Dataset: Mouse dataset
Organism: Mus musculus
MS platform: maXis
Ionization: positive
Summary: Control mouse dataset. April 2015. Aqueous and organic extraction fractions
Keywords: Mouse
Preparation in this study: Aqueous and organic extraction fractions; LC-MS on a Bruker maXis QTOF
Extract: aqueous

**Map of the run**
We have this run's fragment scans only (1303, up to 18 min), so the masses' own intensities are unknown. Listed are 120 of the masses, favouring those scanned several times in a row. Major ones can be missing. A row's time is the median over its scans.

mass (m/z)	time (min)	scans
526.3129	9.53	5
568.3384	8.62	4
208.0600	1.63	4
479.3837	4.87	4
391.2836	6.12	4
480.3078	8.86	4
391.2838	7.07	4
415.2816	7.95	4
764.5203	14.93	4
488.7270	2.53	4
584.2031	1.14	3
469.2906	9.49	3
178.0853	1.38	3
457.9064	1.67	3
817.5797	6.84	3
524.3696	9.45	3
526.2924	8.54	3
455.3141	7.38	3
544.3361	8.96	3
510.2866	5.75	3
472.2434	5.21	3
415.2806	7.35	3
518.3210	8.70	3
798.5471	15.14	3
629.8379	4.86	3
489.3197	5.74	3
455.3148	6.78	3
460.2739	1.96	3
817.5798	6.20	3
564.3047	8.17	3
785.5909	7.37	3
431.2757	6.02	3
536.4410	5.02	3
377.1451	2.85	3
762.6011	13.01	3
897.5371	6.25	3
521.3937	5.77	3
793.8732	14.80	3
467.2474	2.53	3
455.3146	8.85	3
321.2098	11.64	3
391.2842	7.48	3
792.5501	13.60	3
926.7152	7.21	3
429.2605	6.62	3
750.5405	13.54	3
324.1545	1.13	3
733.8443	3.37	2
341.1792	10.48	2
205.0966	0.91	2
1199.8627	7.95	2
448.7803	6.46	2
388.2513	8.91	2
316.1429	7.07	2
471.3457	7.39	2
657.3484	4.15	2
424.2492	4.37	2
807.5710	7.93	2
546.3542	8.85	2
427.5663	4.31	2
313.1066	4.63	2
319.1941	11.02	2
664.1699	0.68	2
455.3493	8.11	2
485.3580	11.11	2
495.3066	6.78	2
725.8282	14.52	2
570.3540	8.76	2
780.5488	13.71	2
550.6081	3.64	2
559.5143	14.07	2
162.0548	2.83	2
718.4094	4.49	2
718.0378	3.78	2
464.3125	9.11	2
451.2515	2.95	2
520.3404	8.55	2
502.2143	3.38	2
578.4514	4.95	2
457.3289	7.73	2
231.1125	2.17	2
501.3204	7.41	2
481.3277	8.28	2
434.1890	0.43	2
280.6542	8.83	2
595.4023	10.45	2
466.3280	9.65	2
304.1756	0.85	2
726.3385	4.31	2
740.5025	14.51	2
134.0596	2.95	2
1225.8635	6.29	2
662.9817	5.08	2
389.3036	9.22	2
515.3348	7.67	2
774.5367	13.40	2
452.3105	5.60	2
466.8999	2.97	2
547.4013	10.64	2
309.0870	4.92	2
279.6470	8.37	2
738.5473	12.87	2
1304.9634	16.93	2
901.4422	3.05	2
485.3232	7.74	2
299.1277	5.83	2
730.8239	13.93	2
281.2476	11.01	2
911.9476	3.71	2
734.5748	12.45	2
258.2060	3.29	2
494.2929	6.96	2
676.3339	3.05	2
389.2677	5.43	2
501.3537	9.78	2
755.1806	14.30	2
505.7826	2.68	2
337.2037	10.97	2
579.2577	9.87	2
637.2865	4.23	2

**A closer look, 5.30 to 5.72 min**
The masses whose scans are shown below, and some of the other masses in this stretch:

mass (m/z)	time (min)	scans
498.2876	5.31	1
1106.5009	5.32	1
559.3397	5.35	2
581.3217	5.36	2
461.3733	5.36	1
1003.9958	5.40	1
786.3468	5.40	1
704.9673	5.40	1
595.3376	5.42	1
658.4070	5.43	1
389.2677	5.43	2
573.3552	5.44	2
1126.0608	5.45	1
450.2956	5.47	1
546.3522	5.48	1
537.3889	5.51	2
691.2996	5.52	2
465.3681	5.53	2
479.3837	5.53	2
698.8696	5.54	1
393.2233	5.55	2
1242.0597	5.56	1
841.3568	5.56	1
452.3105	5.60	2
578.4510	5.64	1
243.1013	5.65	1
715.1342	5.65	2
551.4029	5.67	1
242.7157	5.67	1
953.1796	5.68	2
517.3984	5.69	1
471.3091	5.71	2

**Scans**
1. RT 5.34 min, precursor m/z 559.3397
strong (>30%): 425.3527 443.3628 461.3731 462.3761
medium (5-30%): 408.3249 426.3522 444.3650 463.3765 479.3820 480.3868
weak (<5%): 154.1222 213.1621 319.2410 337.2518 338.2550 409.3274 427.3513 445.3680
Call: C28H51N2O7S+; most likely C28H50N2O7S as [M+H]+. No structure assigned. Confidence 0.93. Class: Steroids and steroid derivatives.
Ranked candidates for C28H50N2O7S [M+H]+: CC(CCC(=O)NCCCCN)C1CCC2C3C(O)CC4CC(OS(=O)(=O)O)CCC4(C)C3CC(O)C12C (in silico) 0.17; CC(CCC(=O)NCCCCN)C1CCC2C3C(O)CC4CC(O)CCC4(C)C3CC(OS(=O)(=O)O)C12C (in silico) 0.04; CC(CCC(=O)NCCCCN)C1CCC2C3C(OS(=O)(=O)O)CC4CC(O)CCC4(C)C3CC(O)C12C (in silico) 0.03; other 0.76
Annotated peaks: 408.3249 C25H46NOS+; 425.3527 C25H49N2OS+; 443.3628 C25H51N2O2S+; 461.3731 C28H49N2O3+ loss of H2O4S; 479.3820 C28H51N2O4+ loss of SO3

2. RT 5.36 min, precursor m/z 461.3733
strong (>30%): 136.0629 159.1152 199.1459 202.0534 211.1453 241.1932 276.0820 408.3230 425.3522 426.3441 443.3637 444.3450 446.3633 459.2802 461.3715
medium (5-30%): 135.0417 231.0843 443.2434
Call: Tentatively Putrescine-CA, CC(CCC(=O)NCCCCN)C1CCC2C3C(O)CC4CC(O)CCC4(C)C3CC(O)C12C or a related isomer (C28H50N2O4, [M+H-H2O]+).

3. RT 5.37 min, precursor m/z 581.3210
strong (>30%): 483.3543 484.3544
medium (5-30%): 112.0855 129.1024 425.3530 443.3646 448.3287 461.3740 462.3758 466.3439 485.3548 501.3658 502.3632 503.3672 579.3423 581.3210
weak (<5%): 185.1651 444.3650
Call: Comes out with scan 1, and the two masses fit one molecule, C28H50N2O7S, as [M+H]+ there and [M+Na]+ here. That would make the ion C28H50N2NaO7S+.
Ranked candidates for C28H50N2O7S [M+Na]+: CC(CCC(=O)NCCCCN)C1CCC2C3C(O)CC4CC(OS(=O)(=O)O)CCC4(C)C3CC(O)C12C (in silico) 0.13; CC(CCC(=O)NCCCCN)C1CCC2C3C(O)CC4CC(O)CCC4(C)C3CC(OS(=O)(=O)O)C12C (in silico) 0.05; CC(CCC(=O)NCCCCN)C1CCC2C3C(OS(=O)(=O)O)CC4CC(O)CCC4(C)C3CC(O)C12C (in silico) 0.04; other 0.78
Annotated peaks: 444.3650 C25H50NO5+; 483.3543 C28H48N2NaO3+ loss of H2O4S; 501.3658 C28H50N2NaO4+ loss of SO3; 581.3210 precursor

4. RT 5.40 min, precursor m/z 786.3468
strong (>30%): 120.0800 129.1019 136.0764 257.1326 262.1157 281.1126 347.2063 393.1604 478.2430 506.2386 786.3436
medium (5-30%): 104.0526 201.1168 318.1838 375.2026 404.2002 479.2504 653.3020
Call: Fragments with one fitting formula: 120.0800 C8H10N+.

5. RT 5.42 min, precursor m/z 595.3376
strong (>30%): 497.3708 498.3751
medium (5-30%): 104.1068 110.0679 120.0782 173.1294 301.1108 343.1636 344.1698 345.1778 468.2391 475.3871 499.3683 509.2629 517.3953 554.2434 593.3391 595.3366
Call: C29H52N2NaO7S+; most likely C29H52N2O7S as [M+Na]+. No structure assigned. Confidence 0.90. Class: Steroids and steroid derivatives. Another ion of the same compound would help confirm this.
Annotated peaks: 104.1068 C5H14NO+; 120.0782 C6H11NNa+; 475.3871 C27H52N2NaO3+; 497.3708 C29H50N2NaO3+ loss of H2O4S; 595.3366 precursor

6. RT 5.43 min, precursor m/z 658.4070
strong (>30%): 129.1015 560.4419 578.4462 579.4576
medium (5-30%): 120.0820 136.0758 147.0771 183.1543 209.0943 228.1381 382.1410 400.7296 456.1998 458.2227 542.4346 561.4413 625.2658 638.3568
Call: Mass differences fit SO3 to 578.4462. Fragments with one fitting formula: 136.0758 C8H10NO+.

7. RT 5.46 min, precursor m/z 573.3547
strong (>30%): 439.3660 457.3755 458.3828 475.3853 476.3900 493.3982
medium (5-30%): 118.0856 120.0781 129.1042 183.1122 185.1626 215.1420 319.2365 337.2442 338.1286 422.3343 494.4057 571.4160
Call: Comes out with scan 5, and the two masses fit one molecule, C29H52N2O7S, as [M+Na]+ there and [M+H]+ here. That would make the ion C29H53N2O7S+.
Ranked candidates for C29H52N2O7S [M+H]+: CC(CCC(=O)NCCCCCN)C1CCC2C3C(O)CC4CC(OS(=O)(=O)O)CCC4(C)C3CC(O)C12C (in silico) 0.15; other 0.85
Annotated peaks: 118.0856 C5H12NO2+; 183.1122 C9H15N2O2+; 185.1626 C10H21N2O+; 215.1420 C15H19O+; 319.2365 C19H31N2O2+; 439.3660 C26H51N2OS+; 458.3828 C26H52NO5+; 475.3853 C29H51N2O3+ loss of H2O4S; 493.3982 C29H53N2O4+ loss of SO3

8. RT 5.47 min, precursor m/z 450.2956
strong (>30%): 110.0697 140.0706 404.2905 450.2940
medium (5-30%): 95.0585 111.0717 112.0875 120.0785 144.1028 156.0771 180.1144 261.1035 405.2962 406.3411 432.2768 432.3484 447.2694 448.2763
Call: Tentative composition C24H40N3O5+. Confidence 0.58.
Annotated peaks: 110.0697 C5H8N3+; 140.0706 C7H10NO2+; 180.1144 C11H16O2+•; 404.2905 C23H38N3O3+ loss of CH2O2; 405.2962 C23H39N3O3+•; 450.2940 precursor

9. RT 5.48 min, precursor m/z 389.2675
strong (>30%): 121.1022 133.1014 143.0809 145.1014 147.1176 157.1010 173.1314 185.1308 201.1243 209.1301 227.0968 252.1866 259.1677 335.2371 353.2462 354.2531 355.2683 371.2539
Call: The ion is C24H37O4+. Confidence 0.99. Class: Steroids and steroid derivatives.
Annotated peaks: 133.1014 C10H13+; 145.1014 C11H13+; 157.1010 C12H13+; 173.1314 C13H17+; 185.1308 C14H17+; 209.1301 C16H17+; 252.1866 C19H24+•; 259.1677 C17H23O2+; 335.2371 C24H31O+ loss of 3 H2O; 353.2462 C24H33O2+ loss of 2 H2O; 354.2531 C24H34O2+•; 371.2539 C24H35O3+ loss of H2O

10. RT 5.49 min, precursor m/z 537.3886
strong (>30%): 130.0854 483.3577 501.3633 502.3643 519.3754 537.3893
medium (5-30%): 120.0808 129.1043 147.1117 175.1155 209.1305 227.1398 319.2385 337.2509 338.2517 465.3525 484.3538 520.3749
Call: Level 3: C30H52N2O6 | [M+H]+ | Lys-CA or isomer | CC(CCC(=O)NC(CCCCN)C(=O)O)C1CCC2C3C(O)CC4CC(O)CCC4(C)C3CC(O)C12C.
Annotated peaks: 130.0854 C6H12NO2+; 147.1117 C6H15N2O2+; 209.1305 C16H17+; 319.2385 C19H31N2O2+; 338.2517 C16H36NO6+; 483.3577 C30H47N2O3+ loss of 3 H2O; 501.3633 C30H49N2O4+ loss of 2 H2O; 519.3754 C30H51N2O5+ loss of H2O; 537.3893 precursor

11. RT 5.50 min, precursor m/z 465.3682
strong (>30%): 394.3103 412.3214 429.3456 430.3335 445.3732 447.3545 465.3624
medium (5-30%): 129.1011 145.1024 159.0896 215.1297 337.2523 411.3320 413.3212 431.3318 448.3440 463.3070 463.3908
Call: The ion is C27H49N2O4+. Confidence 0.92.
Ranked candidates: 1,3-diaminopropane-CA, CC(CCC(=O)NCCCN)C1CCC2C3C(O)CC4CC(O)CCC4(C)C3CC(O)C12C as [M+H]+ 0.15; CC(CCC(=O)NC1CC1)C1CCC2C3C(O)CC4CC(O)CCC4(C)C3CC(O)C12C as [M+NH4]+ 0.13; C=CCNC(=O)CCC(C)C1CCC2C3C(O)CC4CC(O)CCC4(C)C3CC(O)C12C as [M+NH4]+ 0.09; CC(=O)CNC(=O)CCC(C)C1CCC2C3C(O)CC4CC(O)CCC4(C)C3CCC12C as [M+NH4]+ 0.08; CC(CCC(=O)NCCCN)C1CCC2C3C(O)C(O)C4CC(O)CCC4(C)C3CCC12C as [M+H]+ (in silico) 0.03; other 0.52
Annotated peaks: 159.0896 C10H11N2+; 215.1297 C14H17NO+•; 337.2523 C24H33O+; 394.3103 C27H40NO+; 412.3214 C27H42NO2+ loss of 2 H2O + NH3; 429.3456 C27H45N2O2+ loss of 2 H2O; 447.3545 C27H47N2O3+ loss of H2O; 465.3624 precursor

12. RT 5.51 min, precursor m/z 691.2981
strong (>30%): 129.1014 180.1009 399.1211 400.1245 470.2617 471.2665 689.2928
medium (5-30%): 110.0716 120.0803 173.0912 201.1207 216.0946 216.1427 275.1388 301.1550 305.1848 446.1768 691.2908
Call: Fragments with one fitting formula: 120.0803 C8H10N+.

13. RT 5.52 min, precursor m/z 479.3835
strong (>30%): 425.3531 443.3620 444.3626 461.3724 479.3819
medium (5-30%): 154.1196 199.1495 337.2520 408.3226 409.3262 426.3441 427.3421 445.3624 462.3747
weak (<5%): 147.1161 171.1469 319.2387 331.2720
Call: [M+H]+ of C28H50N2O4; probably Putrescine-CA, CC(CCC(=O)NCCCCN)C1CCC2C3C(O)CC4CC(O)CCC4(C)C3CC(O)C12C or a near isomer. Confidence 0.88. Class: Steroids and steroid derivatives.
Ranked candidates for C28H50N2O4 [M+H]+: Putrescine-CA, CC(CCC(=O)NCCCCN)C1CCC2C3C(O)CC4CC(O)CCC4(C)C3CC(O)C12C 0.48; CC(CCC(=O)NCCCCN)C1CCC2C3C(O)C(O)C4CC(O)CCC4(C)C3CCC12C (in silico) 0.03; other 0.49
Annotated peaks: 319.2387 C19H31N2O2+; 331.2720 C21H35N2O+; 408.3226 C28H42NO+; 425.3531 C28H45N2O+ loss of 3 H2O; 443.3620 C28H47N2O2+ loss of 2 H2O; 461.3724 C28H49N2O3+ loss of H2O; 479.3819 precursor

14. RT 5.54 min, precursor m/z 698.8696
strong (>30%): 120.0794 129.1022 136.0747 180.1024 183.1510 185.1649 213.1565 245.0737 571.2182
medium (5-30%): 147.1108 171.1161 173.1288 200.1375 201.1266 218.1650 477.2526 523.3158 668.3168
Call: Fragments with one fitting formula: 171.1161 C13H15+, 147.1108 C6H15N2O2+.

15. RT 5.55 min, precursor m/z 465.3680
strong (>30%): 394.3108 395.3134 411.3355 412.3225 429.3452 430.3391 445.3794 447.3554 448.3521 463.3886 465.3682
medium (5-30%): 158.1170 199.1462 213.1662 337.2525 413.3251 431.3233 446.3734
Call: [M+H]+ of C27H48N2O4; probably 1,3-diaminopropane-CA, CC(CCC(=O)NCCCN)C1CCC2C3C(O)CC4CC(O)CCC4(C)C3CC(O)C12C or a near isomer. Confidence 0.76. Class: Steroids and steroid derivatives.
Ranked candidates: CNCCNC(=O)CCC(C)C1CCC2C3C(O)CC4CC(O)CCC4(C)C3CC(O)C12C as [M+H]+ 0.21; 1,3-diaminopropane-CA, CC(CCC(=O)NCCCN)C1CCC2C3C(O)CC4CC(O)CCC4(C)C3CC(O)C12C as [M+H]+ 0.21; CC(CCC(=O)NC1CC1)C1CCC2C3C(O)CC4CC(O)CCC4(C)C3CC(O)C12C as [M+NH4]+ 0.14; C=CCNC(=O)CCC(C)C1CCC2C3C(O)CC4CC(O)CCC4(C)C3CC(O)C12C as [M+NH4]+ 0.07; other 0.37
Annotated peaks: 158.1170 C8H16NO2+; 199.1462 C15H19+; 337.2525 C24H33O+; 394.3108 C27H40NO+; 411.3355 C27H43N2O+ loss of 3 H2O; 429.3452 C27H45N2O2+ loss of 2 H2O; 431.3233 C26H43N2O3+; 447.3554 C27H47N2O3+ loss of H2O; 465.3682 precursor

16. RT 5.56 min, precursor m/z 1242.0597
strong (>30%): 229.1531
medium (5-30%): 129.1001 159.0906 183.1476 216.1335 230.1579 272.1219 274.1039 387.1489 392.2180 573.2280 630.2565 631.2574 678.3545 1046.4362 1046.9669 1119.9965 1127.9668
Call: Fragments with one fitting formula: 159.0906 C10H11N2+.

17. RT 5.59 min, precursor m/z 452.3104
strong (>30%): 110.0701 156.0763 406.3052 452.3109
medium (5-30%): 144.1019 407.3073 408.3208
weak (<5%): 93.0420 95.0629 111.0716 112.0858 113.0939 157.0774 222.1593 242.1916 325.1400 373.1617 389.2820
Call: C24H42N3O5+; most likely C24H41N3O5 as [M+H]+. No structure assigned. Confidence 0.92. Class: Carboxylic acids and derivatives.
Ranked candidates for C24H41N3O5 [M+H]+: O=C(O)CCCCCCCCCCCCCCCCC(=O)NC(Cc1cnc[nH]1)C(=O)O (in silico) 0.12; O=C(CCCCCCCC1OC1CCCCCCCCO)NC(Cc1cnc[nH]1)C(=O)O (in silico) 0.04; other 0.84
Annotated peaks: 110.0701 C5H8N3+; 112.0858 C5H10N3+; 144.1019 C7H14NO2+; 156.0763 C6H10N3O2+; 222.1593 C12H20N3O+; 406.3052 C23H40N3O3+ loss of CH2O2; 408.3208 C23H42N3O3+ loss of CO2; 452.3109 precursor

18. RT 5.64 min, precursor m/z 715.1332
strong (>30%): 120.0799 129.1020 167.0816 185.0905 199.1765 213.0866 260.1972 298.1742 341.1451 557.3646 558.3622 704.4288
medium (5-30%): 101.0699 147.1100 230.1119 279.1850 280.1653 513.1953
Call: Fragments with one fitting formula: 120.0799 C8H10N+, 101.0699 C4H9N2O+.

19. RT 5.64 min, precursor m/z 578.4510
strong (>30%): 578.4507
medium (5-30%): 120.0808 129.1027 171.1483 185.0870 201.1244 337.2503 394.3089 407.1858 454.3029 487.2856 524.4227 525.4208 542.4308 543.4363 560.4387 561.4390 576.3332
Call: Tentative composition C33H60N3O5+. Confidence 0.80.
Annotated peaks: 120.0808 C8H10N+; 171.1483 C9H19N2O+; 201.1244 C12H15N3+•; 525.4208 C30H57N2O5+ loss of C3H3N; 542.4308 C33H56N3O3+ loss of 2 H2O; 560.4387 C33H58N3O4+ loss of H2O; 578.4507 precursor

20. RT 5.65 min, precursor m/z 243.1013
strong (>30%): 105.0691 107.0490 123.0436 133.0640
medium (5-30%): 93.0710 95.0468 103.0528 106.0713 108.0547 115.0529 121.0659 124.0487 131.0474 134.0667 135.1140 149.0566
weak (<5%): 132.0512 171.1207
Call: C15H14O3, [M+H]+: Equol or an isomer (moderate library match). Oc1ccc(C2COc3cc(O)ccc3C2)cc1. Belongs to Isoflavonoids.
Annotated peaks: 103.0528 C8H7+; 105.0691 C8H9+; 107.0490 C7H7O+; 123.0436 C7H7O2+; 133.0640 C9H9O+

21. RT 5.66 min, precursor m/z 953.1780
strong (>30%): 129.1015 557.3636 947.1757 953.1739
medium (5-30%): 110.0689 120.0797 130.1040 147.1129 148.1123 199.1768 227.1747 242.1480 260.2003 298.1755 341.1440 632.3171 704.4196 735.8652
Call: Fragments with one fitting formula: 148.1123 C10H14N+, 120.0797 C8H10N+.

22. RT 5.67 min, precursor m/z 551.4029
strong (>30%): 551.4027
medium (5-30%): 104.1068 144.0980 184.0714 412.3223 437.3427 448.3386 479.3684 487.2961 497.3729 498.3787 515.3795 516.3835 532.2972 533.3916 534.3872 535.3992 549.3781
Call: Mass differences fit H2O to 533.3916, 2 H2O to 515.3795. Fragments with one fitting formula: 104.1068 C5H14NO+.

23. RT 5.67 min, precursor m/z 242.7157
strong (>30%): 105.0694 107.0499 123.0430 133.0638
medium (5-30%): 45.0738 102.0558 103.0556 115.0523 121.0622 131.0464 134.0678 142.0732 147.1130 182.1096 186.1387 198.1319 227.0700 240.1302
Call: Unknown.

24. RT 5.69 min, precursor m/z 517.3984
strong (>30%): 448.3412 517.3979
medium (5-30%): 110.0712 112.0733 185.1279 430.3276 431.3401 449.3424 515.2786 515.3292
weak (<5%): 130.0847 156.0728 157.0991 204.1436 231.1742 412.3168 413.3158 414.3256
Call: Unknown.

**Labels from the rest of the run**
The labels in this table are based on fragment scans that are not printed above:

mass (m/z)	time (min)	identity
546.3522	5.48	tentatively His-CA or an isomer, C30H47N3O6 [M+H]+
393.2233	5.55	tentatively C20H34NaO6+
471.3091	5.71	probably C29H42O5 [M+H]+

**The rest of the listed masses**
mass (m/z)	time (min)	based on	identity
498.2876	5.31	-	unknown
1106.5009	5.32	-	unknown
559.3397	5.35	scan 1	probably C28H50N2O7S [M+H]+
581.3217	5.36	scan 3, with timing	probably [M+Na]+ of the molecule that gives 559.3397 (C28H50N2O7S)
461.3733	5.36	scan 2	tentatively Putrescine-CA or an isomer, C28H50N2O4 [M+H-H2O]+
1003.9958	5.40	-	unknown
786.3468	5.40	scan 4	unknown
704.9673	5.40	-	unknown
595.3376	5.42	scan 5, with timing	probably [M+Na]+ of the molecule that gives 573.3552 (C29H52N2O7S)
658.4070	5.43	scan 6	unknown
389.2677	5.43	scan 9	C24H37O4+
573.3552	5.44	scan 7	probably C29H52N2O7S [M+H]+
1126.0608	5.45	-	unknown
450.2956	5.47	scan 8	tentatively C24H40N3O5+
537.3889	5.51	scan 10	tentatively Lys-CA or an isomer, C30H52N2O6 [M+H]+
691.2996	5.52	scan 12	unknown
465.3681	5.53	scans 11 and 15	likely 1,3-diaminopropane-CA or an isomer, C27H48N2O4 [M+H]+
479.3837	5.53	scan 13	likely Putrescine-CA or an isomer, C28H50N2O4 [M+H]+
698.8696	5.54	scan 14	unknown
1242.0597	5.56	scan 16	unknown
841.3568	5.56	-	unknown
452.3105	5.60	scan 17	probably C24H41N3O5 [M+H]+
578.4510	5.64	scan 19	tentatively C33H60N3O5+
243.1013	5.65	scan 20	tentatively Equol or an isomer, C15H14O3 [M+H]+
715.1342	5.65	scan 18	unknown
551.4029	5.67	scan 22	unknown
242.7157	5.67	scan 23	unknown
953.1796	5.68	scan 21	unknown
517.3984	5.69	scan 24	unknown

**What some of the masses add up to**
- At 5.35 min, 2 masses probably come from one molecule, C28H50N2O7S: 559.3397 [M+H]+ and 581.3217 [M+Na]+.
- At 5.44 min, 2 masses probably come from one molecule, C29H52N2O7S: 573.3552 [M+H]+ and 595.3376 [M+Na]+.